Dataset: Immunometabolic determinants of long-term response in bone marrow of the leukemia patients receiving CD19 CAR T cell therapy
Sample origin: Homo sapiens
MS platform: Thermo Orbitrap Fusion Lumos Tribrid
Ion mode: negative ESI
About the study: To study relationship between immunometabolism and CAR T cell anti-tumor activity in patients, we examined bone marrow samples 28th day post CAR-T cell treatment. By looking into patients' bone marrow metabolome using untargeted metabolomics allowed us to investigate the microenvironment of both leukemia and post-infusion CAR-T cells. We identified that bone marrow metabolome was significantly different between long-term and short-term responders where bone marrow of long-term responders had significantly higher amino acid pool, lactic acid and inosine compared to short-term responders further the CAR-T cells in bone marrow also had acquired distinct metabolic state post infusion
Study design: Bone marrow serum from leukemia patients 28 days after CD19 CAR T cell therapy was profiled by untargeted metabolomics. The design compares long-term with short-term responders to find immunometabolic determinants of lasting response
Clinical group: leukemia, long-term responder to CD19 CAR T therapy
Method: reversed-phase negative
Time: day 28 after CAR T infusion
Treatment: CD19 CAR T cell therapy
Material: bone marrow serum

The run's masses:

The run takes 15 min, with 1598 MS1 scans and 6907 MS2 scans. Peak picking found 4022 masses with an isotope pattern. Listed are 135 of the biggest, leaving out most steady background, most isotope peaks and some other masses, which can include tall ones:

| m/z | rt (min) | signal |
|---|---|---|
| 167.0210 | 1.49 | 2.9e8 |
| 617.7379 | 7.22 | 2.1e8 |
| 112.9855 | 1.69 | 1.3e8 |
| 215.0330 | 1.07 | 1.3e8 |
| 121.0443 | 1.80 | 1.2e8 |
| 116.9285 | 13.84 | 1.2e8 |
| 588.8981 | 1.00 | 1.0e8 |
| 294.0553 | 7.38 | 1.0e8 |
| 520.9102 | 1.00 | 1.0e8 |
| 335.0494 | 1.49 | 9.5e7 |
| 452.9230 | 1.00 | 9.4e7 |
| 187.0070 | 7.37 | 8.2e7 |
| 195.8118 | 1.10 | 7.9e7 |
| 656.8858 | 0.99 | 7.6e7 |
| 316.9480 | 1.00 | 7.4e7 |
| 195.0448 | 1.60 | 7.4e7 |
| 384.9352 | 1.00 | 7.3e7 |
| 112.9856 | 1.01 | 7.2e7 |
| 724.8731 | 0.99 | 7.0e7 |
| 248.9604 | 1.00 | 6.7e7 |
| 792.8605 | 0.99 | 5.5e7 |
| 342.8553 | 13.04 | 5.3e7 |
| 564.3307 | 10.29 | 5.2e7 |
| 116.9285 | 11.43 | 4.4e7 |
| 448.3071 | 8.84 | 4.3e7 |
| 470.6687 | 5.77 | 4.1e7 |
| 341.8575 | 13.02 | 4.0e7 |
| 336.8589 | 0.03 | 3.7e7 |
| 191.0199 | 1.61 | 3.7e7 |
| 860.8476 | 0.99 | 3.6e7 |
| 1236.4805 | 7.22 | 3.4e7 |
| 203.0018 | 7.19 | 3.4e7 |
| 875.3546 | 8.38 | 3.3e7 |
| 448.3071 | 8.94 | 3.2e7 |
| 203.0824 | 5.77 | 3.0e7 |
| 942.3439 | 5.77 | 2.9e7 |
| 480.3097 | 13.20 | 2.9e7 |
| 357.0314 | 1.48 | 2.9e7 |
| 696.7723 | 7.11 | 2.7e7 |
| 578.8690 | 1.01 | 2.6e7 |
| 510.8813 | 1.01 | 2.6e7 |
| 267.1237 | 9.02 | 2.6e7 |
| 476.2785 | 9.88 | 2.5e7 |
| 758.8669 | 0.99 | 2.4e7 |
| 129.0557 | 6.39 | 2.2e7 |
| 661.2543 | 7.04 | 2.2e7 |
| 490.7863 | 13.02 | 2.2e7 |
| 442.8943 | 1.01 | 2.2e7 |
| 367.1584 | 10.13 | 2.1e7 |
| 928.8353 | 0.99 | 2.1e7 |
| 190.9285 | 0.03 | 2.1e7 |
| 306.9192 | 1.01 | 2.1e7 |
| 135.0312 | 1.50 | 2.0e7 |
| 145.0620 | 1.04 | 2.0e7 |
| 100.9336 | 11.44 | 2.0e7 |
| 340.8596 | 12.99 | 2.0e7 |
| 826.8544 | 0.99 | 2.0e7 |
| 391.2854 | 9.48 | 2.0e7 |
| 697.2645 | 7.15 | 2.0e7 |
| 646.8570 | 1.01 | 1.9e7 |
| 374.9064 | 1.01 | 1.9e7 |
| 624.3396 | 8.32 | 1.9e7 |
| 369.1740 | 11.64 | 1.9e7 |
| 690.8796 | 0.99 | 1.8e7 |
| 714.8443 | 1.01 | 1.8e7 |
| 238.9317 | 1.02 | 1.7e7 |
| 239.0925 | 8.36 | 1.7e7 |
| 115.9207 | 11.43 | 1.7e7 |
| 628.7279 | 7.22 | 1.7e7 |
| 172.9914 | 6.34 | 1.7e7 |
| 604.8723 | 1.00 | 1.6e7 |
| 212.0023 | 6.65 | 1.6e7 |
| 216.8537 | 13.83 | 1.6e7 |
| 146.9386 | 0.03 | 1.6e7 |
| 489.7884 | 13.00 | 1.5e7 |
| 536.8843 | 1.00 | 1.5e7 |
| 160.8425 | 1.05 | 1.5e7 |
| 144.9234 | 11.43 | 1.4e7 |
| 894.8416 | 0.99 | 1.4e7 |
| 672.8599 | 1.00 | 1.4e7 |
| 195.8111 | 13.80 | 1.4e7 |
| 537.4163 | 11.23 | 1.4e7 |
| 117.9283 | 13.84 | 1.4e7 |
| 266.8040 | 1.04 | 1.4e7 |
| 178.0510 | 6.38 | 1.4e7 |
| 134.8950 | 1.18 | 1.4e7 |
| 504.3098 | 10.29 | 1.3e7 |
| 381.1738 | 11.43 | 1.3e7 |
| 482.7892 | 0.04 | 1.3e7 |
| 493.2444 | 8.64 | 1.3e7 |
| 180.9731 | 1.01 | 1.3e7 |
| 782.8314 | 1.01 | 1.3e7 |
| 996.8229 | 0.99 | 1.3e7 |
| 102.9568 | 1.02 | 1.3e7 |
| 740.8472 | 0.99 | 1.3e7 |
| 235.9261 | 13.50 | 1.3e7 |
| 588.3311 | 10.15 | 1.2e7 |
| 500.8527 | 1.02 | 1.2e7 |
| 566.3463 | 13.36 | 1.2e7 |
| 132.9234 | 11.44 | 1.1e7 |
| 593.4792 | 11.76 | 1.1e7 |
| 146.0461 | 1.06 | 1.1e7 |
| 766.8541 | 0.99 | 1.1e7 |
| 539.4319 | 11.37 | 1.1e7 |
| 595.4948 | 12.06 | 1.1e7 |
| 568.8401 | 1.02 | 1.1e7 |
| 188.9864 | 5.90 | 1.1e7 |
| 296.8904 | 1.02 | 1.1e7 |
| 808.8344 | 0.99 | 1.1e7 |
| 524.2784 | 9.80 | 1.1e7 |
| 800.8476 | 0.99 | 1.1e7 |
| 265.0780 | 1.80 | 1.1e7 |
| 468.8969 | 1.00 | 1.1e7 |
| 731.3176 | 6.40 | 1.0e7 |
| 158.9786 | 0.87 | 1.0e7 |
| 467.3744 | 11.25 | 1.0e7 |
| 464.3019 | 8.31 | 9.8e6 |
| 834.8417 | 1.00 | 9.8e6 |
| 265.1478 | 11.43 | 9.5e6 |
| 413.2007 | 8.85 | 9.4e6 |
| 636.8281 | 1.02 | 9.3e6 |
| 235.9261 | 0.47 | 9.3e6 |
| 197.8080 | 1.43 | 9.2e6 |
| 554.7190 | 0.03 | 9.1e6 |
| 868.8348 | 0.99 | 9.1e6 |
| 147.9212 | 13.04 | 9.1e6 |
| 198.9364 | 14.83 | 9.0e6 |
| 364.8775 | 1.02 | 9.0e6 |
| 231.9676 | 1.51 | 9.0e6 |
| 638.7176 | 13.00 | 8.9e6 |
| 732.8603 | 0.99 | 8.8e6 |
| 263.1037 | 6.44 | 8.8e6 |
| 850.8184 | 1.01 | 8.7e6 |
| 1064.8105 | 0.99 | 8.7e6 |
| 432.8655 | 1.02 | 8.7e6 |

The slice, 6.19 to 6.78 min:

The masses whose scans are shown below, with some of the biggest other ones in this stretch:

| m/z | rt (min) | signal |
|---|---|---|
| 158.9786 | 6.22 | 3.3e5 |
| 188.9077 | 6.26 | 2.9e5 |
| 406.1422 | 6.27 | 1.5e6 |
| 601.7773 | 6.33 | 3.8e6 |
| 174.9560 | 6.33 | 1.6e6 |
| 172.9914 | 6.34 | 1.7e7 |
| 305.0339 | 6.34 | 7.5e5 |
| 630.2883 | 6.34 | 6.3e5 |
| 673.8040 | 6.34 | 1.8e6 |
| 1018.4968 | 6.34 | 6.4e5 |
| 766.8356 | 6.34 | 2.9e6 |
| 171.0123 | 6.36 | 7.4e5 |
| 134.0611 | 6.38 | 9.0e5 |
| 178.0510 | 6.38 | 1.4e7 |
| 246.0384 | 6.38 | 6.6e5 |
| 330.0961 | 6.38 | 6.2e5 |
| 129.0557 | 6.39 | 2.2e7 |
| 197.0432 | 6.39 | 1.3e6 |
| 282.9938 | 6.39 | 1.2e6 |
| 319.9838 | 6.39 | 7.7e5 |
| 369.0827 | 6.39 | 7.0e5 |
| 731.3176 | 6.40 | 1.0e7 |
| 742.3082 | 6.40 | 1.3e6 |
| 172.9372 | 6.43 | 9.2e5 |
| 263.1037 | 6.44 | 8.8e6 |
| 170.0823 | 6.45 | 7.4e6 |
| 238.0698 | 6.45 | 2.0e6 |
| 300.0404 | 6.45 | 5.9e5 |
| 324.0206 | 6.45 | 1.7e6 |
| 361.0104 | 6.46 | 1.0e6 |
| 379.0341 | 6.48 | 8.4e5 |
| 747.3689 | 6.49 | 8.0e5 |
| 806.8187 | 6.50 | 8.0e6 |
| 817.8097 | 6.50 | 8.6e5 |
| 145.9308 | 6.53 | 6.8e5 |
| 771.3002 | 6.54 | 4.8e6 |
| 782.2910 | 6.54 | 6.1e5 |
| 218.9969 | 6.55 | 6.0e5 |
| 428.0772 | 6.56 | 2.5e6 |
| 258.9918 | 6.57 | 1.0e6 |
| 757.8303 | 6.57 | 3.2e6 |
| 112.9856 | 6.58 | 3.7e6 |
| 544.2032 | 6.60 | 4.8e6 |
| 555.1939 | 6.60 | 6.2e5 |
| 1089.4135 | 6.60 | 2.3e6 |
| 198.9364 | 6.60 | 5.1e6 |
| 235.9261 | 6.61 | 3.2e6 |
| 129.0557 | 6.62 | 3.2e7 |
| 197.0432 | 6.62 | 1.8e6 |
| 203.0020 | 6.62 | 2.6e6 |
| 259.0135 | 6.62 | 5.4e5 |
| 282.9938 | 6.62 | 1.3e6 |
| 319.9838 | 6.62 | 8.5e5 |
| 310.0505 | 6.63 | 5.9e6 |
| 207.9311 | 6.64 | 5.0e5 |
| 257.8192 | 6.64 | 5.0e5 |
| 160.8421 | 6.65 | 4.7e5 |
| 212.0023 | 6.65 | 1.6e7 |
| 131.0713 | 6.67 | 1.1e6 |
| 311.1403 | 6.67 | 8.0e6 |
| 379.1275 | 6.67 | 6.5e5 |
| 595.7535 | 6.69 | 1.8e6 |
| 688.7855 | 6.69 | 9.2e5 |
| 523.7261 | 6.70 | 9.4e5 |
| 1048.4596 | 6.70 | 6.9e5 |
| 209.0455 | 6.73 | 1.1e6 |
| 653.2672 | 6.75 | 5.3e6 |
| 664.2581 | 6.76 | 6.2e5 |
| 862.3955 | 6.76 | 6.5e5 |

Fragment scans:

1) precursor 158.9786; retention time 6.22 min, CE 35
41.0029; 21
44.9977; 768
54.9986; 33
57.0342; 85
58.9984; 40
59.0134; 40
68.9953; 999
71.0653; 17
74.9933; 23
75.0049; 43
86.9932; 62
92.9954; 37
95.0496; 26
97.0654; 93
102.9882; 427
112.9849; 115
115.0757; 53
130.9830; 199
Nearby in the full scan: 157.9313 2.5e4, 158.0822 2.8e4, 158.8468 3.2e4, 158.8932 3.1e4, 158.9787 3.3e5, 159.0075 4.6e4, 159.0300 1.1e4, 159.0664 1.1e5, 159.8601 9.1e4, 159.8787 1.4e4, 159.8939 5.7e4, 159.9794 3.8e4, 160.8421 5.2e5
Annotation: Reads as magnesium adduct ion (MgC4H2NO3Na-). (p = 0.52)

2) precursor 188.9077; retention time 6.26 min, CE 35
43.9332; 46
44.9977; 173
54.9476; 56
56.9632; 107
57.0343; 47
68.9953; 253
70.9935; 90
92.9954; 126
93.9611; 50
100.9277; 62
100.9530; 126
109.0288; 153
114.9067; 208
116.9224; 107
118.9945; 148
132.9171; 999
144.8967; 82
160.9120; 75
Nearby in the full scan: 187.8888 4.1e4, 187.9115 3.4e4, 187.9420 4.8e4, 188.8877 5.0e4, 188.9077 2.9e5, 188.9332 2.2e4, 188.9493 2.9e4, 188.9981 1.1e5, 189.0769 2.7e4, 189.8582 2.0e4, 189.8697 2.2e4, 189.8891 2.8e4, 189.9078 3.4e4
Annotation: Likely inorganic or metal-containing ion. (p = 0.80) The spectrum may be mixed.

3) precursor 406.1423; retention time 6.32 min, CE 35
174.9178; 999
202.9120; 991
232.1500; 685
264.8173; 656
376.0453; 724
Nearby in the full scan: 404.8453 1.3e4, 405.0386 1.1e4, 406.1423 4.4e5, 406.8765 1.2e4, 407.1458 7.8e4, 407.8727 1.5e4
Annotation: Best ion formula, uncertain: C19H21FN3O6-. Some main peaks are unassigned, so the spectrum may be mixed.

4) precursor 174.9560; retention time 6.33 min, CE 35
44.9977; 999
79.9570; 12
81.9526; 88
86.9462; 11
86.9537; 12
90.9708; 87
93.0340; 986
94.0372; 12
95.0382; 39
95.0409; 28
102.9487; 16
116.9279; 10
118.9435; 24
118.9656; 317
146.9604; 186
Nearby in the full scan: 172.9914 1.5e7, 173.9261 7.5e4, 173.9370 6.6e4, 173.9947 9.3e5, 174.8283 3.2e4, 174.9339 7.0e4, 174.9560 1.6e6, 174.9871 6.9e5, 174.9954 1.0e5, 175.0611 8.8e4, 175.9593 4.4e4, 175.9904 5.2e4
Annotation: Likely inorganic or metal-containing ion. A better scan would help confirm this. (p = 0.78)

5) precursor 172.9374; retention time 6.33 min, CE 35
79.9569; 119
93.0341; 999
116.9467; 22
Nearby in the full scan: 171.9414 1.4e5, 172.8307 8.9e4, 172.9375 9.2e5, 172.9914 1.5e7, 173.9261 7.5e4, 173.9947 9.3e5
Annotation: Likely inorganic or metal-containing ion. A better scan would help confirm this. (p = 0.78) The spectrum may be mixed.

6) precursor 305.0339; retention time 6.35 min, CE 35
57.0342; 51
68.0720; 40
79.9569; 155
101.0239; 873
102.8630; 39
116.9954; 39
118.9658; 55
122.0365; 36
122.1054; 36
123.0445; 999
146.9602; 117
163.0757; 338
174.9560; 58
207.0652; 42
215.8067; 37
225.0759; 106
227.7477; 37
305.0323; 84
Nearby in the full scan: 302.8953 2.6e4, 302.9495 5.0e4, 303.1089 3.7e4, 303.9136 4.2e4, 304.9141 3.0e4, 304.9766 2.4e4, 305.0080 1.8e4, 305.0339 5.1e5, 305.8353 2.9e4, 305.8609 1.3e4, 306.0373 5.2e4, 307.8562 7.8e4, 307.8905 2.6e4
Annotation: Tentatively O=C(O)CCC(O)Cc1cc(O)cc(OS(=O)(=O)O)c1 or a related isomer (C11H14O8S, [M-H]-). (p = 0.51).
Chance of each structure for C11H14O8S [M-H]-: O=C(O)CCC(O)Cc1cc(O)cc(OS(=O)(=O)O)c1: 0.34 | 4-Hydroxy-5-(3',4'-dihydroxyphenyl)-valeric acid 4'-sulfate, O=C(O)CCC(O)Cc1ccc(OS(=O)(=O)O)c(O)c1: 0.04 | none of these: 0.62
Annotated peaks: 305.0323 C11H13O8S- precursor | 225.0759 C11H13O5- loss of SO3 | 207.0652 C11H11O4- loss of H2O4S | 163.0757 C10H11O2- | 123.0445 C7H7O2- | 101.0239 C4H5O3- | 57.0342 C3H5O-

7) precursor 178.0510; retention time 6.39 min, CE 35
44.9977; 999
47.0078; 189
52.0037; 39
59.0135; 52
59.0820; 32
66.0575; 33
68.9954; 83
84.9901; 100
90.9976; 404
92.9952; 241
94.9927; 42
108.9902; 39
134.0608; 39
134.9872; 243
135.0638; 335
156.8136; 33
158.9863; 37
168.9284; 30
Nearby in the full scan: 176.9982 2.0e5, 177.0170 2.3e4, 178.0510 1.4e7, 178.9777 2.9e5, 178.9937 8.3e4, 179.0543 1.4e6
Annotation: Best ion formula, uncertain: C9H8NO3-. Some main peaks are unassigned, so the spectrum may be mixed.

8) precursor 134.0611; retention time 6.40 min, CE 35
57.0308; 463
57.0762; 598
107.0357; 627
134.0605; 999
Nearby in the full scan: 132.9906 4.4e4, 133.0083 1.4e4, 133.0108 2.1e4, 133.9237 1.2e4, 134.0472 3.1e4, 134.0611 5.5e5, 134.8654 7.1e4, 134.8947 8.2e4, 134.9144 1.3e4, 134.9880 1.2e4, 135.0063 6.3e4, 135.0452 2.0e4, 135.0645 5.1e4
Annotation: Best ion formula, uncertain: C8H8NO-. May be an in-source fragment. Some main peaks are unassigned, so the spectrum may be mixed.

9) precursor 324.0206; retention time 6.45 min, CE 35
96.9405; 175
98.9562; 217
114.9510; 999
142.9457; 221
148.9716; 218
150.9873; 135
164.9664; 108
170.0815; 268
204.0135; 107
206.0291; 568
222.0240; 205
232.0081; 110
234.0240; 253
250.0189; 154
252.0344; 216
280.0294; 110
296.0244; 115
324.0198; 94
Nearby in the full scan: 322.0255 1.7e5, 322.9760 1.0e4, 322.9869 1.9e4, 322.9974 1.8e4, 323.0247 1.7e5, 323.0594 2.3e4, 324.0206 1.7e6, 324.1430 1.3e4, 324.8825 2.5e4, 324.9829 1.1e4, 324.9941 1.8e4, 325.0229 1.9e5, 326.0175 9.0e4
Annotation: Losses from the precursor: CO to 296.0244, CO2 to 280.0294, C2H2O3 to 250.0189. Formula: undetermined. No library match.

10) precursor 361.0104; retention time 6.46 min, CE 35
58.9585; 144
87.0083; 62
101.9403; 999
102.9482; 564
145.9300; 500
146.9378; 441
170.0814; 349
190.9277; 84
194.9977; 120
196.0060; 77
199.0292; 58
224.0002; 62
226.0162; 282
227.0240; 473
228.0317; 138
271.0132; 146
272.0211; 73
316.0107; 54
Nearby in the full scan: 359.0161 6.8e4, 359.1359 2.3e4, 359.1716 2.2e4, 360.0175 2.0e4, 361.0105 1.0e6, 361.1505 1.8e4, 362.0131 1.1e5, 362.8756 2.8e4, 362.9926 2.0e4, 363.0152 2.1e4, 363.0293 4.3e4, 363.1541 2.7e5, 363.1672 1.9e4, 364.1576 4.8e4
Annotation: Formula: undetermined. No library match.

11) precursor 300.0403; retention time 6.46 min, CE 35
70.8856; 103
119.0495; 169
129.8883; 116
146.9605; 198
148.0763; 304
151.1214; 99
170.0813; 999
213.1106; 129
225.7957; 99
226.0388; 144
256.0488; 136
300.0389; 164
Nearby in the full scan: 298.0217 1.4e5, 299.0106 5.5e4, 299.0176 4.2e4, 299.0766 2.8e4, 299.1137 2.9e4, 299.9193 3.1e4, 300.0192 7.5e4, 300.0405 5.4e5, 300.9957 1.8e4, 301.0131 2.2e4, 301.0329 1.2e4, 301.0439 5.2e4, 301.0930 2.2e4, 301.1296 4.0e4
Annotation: The ion is C8H14NO9S-. A better scan would help confirm this. Some main peaks are unassigned, so the spectrum may be mixed.

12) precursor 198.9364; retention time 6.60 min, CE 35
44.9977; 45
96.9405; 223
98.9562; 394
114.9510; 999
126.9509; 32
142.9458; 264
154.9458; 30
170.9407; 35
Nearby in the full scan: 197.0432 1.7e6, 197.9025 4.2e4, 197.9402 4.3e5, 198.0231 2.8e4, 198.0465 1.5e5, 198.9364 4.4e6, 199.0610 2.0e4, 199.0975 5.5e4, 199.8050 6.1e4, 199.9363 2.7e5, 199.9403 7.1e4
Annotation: Likely inorganic or metal-containing ion. (p = 0.80)

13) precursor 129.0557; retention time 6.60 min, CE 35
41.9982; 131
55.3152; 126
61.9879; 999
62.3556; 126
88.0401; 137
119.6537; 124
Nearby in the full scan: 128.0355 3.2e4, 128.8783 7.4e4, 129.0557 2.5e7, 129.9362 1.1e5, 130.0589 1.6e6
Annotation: The ion is C6H9O3-. Some main peaks are unassigned, so the spectrum may be mixed.

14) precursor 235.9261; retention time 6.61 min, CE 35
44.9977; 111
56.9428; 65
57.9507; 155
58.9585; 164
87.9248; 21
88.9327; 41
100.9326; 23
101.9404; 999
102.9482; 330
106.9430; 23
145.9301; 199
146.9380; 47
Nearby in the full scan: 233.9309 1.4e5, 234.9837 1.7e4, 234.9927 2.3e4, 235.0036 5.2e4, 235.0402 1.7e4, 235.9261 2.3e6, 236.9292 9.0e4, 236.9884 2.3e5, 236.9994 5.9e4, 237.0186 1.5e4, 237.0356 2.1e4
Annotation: Likely inorganic or metal-containing ion. (p = 0.80)

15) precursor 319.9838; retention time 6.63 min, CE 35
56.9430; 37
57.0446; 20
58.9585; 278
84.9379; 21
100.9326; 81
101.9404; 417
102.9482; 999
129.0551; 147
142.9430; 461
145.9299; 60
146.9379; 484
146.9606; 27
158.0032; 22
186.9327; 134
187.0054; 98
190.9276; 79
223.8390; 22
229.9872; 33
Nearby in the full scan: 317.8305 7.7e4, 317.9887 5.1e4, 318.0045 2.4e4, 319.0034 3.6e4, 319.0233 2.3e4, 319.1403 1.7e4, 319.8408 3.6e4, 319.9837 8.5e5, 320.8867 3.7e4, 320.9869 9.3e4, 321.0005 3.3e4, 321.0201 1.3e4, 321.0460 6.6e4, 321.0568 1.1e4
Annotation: Likely inorganic or metal-containing ion. (p = 0.80)

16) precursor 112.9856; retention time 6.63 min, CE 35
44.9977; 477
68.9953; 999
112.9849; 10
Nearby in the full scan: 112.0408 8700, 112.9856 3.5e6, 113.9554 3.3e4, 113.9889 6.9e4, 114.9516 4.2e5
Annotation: Likely Trifluoroacetic acid, O=C(O)C(F)(F)F (C2HF3O2, [M-H]-). (p = 0.81). Class: Carboxylic acids and derivatives.
Chance of each structure for C2HF3O2 [M-H]-: Trifluoroacetic acid, O=C(O)C(F)(F)F: 0.81 | none of these: 0.19
Annotated peaks: 112.9849 C2F3O2- precursor | 68.9953 CF3- loss of CO2

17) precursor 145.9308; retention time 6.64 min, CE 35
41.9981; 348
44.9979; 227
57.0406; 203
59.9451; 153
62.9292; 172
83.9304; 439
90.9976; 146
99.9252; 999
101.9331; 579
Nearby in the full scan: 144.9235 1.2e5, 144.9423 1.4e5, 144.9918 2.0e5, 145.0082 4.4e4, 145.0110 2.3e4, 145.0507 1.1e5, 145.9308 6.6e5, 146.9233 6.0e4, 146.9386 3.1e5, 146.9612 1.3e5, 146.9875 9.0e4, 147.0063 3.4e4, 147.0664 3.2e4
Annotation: Likely inorganic or metal-containing ion. (p = 0.80)

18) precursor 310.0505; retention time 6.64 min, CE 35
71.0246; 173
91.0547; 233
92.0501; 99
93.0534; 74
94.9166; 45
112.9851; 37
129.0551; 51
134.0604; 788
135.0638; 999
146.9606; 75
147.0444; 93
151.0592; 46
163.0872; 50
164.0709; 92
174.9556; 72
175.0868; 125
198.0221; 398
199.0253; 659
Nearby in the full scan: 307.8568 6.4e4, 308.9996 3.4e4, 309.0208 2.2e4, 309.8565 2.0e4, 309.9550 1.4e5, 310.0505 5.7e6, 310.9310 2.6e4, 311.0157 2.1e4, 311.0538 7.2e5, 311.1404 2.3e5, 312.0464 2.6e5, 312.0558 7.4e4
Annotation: Best ion formula, uncertain: C12H12N3O5S-. (p = 0.65).
Chance of each structure for C12H13N3O5S [M-H]-: N4-acetyl-5-hydroxysulfamethoxazole*, CC(=O)Nc1ccc(S(=O)(=O)Nc2cc(CO)on2)cc1: 0.10 | N-[4-(3,5-dioxopiperazin-1-yl)sulfonylphenyl]acetamide, CC(=O)Nc1ccc(S(=O)(=O)N2CC(=O)NC(=O)C2)cc1: 0.09 | none of these: 0.81
Annotated peaks: 198.0221 C8H8NO3S- | 175.0868 C10H11N2O- | 164.0709 C9H10NO2- | 163.0872 C9H11N2O- | 147.0444 C9H7O2- | 134.0604 C8H8NO- | 129.0551 C6H9O3- | 92.0501 C6H6N- | 91.0547 C7H7- | 71.0246 C2H3N2O-

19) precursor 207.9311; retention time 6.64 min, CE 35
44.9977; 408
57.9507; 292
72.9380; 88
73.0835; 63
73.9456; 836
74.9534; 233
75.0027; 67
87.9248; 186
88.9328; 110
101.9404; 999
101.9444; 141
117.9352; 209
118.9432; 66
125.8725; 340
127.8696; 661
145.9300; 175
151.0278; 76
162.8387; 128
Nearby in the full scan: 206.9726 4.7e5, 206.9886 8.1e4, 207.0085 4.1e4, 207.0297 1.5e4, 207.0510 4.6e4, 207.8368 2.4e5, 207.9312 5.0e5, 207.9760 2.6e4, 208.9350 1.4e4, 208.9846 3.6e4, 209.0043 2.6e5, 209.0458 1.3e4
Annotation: Likely inorganic or metal-containing ion. (p = 0.80)

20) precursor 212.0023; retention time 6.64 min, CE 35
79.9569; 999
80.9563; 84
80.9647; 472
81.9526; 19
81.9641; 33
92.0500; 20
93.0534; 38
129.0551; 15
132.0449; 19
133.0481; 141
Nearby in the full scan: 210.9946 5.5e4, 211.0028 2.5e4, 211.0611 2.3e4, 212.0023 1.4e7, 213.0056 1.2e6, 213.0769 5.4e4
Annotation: Likely inorganic or metal-containing ion. (p = 0.80)

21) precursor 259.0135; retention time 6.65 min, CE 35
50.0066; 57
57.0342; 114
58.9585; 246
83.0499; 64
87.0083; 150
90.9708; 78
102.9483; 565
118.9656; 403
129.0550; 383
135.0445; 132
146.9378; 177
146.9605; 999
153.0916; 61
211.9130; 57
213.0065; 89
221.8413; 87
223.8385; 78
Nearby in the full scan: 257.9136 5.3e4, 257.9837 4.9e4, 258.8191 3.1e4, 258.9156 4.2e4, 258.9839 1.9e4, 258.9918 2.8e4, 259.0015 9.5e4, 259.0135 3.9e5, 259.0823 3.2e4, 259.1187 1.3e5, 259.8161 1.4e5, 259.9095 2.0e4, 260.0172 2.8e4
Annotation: Likely inorganic or metal-containing ion. (p = 0.80)

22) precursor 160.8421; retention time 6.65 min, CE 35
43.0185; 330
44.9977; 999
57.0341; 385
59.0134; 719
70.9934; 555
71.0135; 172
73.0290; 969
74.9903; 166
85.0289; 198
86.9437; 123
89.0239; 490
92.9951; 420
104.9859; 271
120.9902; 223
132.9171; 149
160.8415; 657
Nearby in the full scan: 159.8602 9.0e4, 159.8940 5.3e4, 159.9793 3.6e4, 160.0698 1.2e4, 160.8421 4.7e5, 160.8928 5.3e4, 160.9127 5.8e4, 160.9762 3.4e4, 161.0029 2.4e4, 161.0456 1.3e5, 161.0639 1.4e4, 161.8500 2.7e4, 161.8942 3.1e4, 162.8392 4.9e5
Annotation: Formula: undetermined. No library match.

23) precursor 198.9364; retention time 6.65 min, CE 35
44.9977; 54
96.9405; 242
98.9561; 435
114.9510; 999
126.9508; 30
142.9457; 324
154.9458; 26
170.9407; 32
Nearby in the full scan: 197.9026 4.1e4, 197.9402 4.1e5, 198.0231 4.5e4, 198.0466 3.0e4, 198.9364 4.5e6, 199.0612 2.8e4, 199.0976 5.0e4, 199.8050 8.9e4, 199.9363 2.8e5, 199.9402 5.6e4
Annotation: Likely inorganic or metal-containing ion. (p = 0.80)

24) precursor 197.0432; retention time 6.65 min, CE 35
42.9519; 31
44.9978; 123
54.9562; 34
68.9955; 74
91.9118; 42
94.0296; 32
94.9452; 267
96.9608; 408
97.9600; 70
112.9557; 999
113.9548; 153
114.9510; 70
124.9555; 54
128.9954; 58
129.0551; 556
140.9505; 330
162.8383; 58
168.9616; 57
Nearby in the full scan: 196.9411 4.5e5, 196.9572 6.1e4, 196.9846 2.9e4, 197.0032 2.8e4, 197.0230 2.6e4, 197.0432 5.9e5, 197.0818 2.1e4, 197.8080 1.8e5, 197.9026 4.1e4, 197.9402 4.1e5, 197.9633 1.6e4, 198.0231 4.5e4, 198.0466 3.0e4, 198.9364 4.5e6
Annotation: The ion is C7H10NaO5-. This ion alone may not settle the call. Some main peaks are unassigned, so the spectrum may be mixed. The spectrum may be mixed.

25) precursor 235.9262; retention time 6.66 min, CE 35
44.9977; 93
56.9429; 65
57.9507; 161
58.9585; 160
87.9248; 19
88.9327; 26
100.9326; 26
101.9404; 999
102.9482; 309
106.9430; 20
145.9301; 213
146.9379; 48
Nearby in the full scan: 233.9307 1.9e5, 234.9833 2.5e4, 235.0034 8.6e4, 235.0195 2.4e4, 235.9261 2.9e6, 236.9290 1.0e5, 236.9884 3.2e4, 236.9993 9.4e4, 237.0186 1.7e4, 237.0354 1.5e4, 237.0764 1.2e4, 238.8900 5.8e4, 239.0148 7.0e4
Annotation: Likely inorganic or metal-containing ion. (p = 0.80)

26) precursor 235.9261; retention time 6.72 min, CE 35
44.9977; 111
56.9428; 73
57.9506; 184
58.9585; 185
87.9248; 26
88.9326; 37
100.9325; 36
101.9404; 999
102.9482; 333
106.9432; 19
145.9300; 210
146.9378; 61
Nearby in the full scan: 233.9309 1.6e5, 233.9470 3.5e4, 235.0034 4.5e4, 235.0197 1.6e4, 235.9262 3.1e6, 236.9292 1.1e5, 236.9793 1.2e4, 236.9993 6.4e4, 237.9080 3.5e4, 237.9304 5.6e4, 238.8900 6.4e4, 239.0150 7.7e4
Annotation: Likely inorganic or metal-containing ion. (p = 0.80)

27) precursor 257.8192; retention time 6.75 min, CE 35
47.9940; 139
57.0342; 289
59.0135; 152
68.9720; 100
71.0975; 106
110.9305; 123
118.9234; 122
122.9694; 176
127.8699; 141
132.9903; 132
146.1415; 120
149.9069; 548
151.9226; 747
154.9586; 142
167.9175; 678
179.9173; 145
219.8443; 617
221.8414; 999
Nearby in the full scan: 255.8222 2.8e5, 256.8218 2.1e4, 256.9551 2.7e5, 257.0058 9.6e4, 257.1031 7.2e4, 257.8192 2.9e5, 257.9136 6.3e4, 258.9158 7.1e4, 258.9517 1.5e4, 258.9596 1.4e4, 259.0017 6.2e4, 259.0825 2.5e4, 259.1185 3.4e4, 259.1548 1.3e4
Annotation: Likely inorganic or metal-containing ion. (p = 0.80)

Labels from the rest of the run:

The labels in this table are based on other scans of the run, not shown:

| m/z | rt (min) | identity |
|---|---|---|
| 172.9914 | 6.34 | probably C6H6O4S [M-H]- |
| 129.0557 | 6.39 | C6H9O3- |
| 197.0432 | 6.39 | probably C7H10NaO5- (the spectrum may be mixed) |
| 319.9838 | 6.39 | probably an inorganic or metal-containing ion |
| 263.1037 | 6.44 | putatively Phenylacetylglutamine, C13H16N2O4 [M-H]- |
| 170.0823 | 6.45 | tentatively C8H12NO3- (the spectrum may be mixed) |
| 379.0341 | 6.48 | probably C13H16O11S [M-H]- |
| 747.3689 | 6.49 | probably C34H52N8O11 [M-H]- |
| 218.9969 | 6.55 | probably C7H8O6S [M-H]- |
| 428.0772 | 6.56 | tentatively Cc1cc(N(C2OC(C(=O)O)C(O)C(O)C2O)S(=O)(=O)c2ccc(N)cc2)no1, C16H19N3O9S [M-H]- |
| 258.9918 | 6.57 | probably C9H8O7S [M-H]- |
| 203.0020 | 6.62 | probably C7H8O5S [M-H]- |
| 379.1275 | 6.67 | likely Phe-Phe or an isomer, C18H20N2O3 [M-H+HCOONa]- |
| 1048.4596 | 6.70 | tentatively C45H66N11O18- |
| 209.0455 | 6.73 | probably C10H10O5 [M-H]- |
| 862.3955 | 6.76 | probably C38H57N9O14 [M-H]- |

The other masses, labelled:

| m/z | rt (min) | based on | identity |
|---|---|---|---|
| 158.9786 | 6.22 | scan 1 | probably a magnesium adduct ion |
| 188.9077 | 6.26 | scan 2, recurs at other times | probably an inorganic or metal-containing ion (perhaps background, or a peak's tail) |
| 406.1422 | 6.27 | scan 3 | tentatively C19H21FN3O6- (the spectrum may be mixed) |
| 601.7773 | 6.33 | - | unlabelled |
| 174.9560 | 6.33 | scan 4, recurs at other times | probably an inorganic or metal-containing ion (perhaps background, or a peak's tail) |
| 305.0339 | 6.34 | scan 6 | tentatively O=C(O)CCC(O)Cc1cc(O)cc(OS(=O)(=O)O)c1 or an isomer, C11H14O8S [M-H]- |
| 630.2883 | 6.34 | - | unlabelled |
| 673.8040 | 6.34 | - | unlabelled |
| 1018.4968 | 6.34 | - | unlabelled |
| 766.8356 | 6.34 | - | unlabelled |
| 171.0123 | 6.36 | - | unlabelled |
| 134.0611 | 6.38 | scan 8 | tentatively C8H8NO- (the spectrum may be mixed) |
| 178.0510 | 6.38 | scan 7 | tentatively C9H8NO3- (the spectrum may be mixed) |
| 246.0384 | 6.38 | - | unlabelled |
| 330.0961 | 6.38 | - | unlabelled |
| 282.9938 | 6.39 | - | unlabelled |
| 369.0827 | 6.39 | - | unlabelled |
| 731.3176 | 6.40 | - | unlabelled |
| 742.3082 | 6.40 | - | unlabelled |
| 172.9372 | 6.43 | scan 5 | probably an inorganic or metal-containing ion |
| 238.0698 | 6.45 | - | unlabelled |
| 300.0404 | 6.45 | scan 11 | probably C8H14NO9S- (the spectrum may be mixed) |
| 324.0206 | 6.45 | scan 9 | unlabelled |
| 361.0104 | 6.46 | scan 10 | unlabelled |
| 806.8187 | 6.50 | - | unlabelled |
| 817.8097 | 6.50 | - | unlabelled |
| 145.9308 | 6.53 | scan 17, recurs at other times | probably an inorganic or metal-containing ion (perhaps background, or a peak's tail) |
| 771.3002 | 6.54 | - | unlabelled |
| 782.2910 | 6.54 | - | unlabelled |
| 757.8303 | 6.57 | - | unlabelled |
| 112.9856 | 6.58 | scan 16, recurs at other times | likely Trifluoroacetic acid, C2HF3O2 [M-H]-, usually a lab contaminant (perhaps background, or a peak's tail) |
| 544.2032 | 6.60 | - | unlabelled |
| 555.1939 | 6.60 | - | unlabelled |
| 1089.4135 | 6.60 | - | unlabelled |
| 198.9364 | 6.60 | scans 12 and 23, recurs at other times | probably an inorganic or metal-containing ion (perhaps background, or a peak's tail) |
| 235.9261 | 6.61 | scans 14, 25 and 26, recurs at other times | probably an inorganic or metal-containing ion (perhaps background, or a peak's tail) |
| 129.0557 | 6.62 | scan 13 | probably C6H9O3- (the spectrum may be mixed) |
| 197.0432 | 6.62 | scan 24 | probably C7H10NaO5- (the spectrum may be mixed) |
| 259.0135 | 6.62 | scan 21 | probably an inorganic or metal-containing ion |
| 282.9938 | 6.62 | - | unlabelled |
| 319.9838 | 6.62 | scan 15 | probably an inorganic or metal-containing ion |
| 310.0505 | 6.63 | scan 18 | tentatively C12H12N3O5S- |
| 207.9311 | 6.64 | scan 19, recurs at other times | probably an inorganic or metal-containing ion (perhaps background, or a peak's tail) |
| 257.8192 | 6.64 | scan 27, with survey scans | probably an isotope peak of 255.8222 |
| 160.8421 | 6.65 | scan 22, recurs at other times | unlabelled (perhaps background, or a peak's tail) |
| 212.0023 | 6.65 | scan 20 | probably an inorganic or metal-containing ion |
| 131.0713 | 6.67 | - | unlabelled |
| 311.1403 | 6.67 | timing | probably [M-H]- of the molecule that gives 379.1275 (likely Phe-Phe or an isomer) |
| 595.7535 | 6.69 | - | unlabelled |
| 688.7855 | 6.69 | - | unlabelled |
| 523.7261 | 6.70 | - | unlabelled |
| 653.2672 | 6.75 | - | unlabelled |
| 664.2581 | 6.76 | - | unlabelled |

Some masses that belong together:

- At 6.67 min, 2 masses probably come from one molecule, likely Phe-Phe or an isomer (C18H20N2O3): 379.1275 [M-H+HCOONa]- and 311.1403 [M-H]-.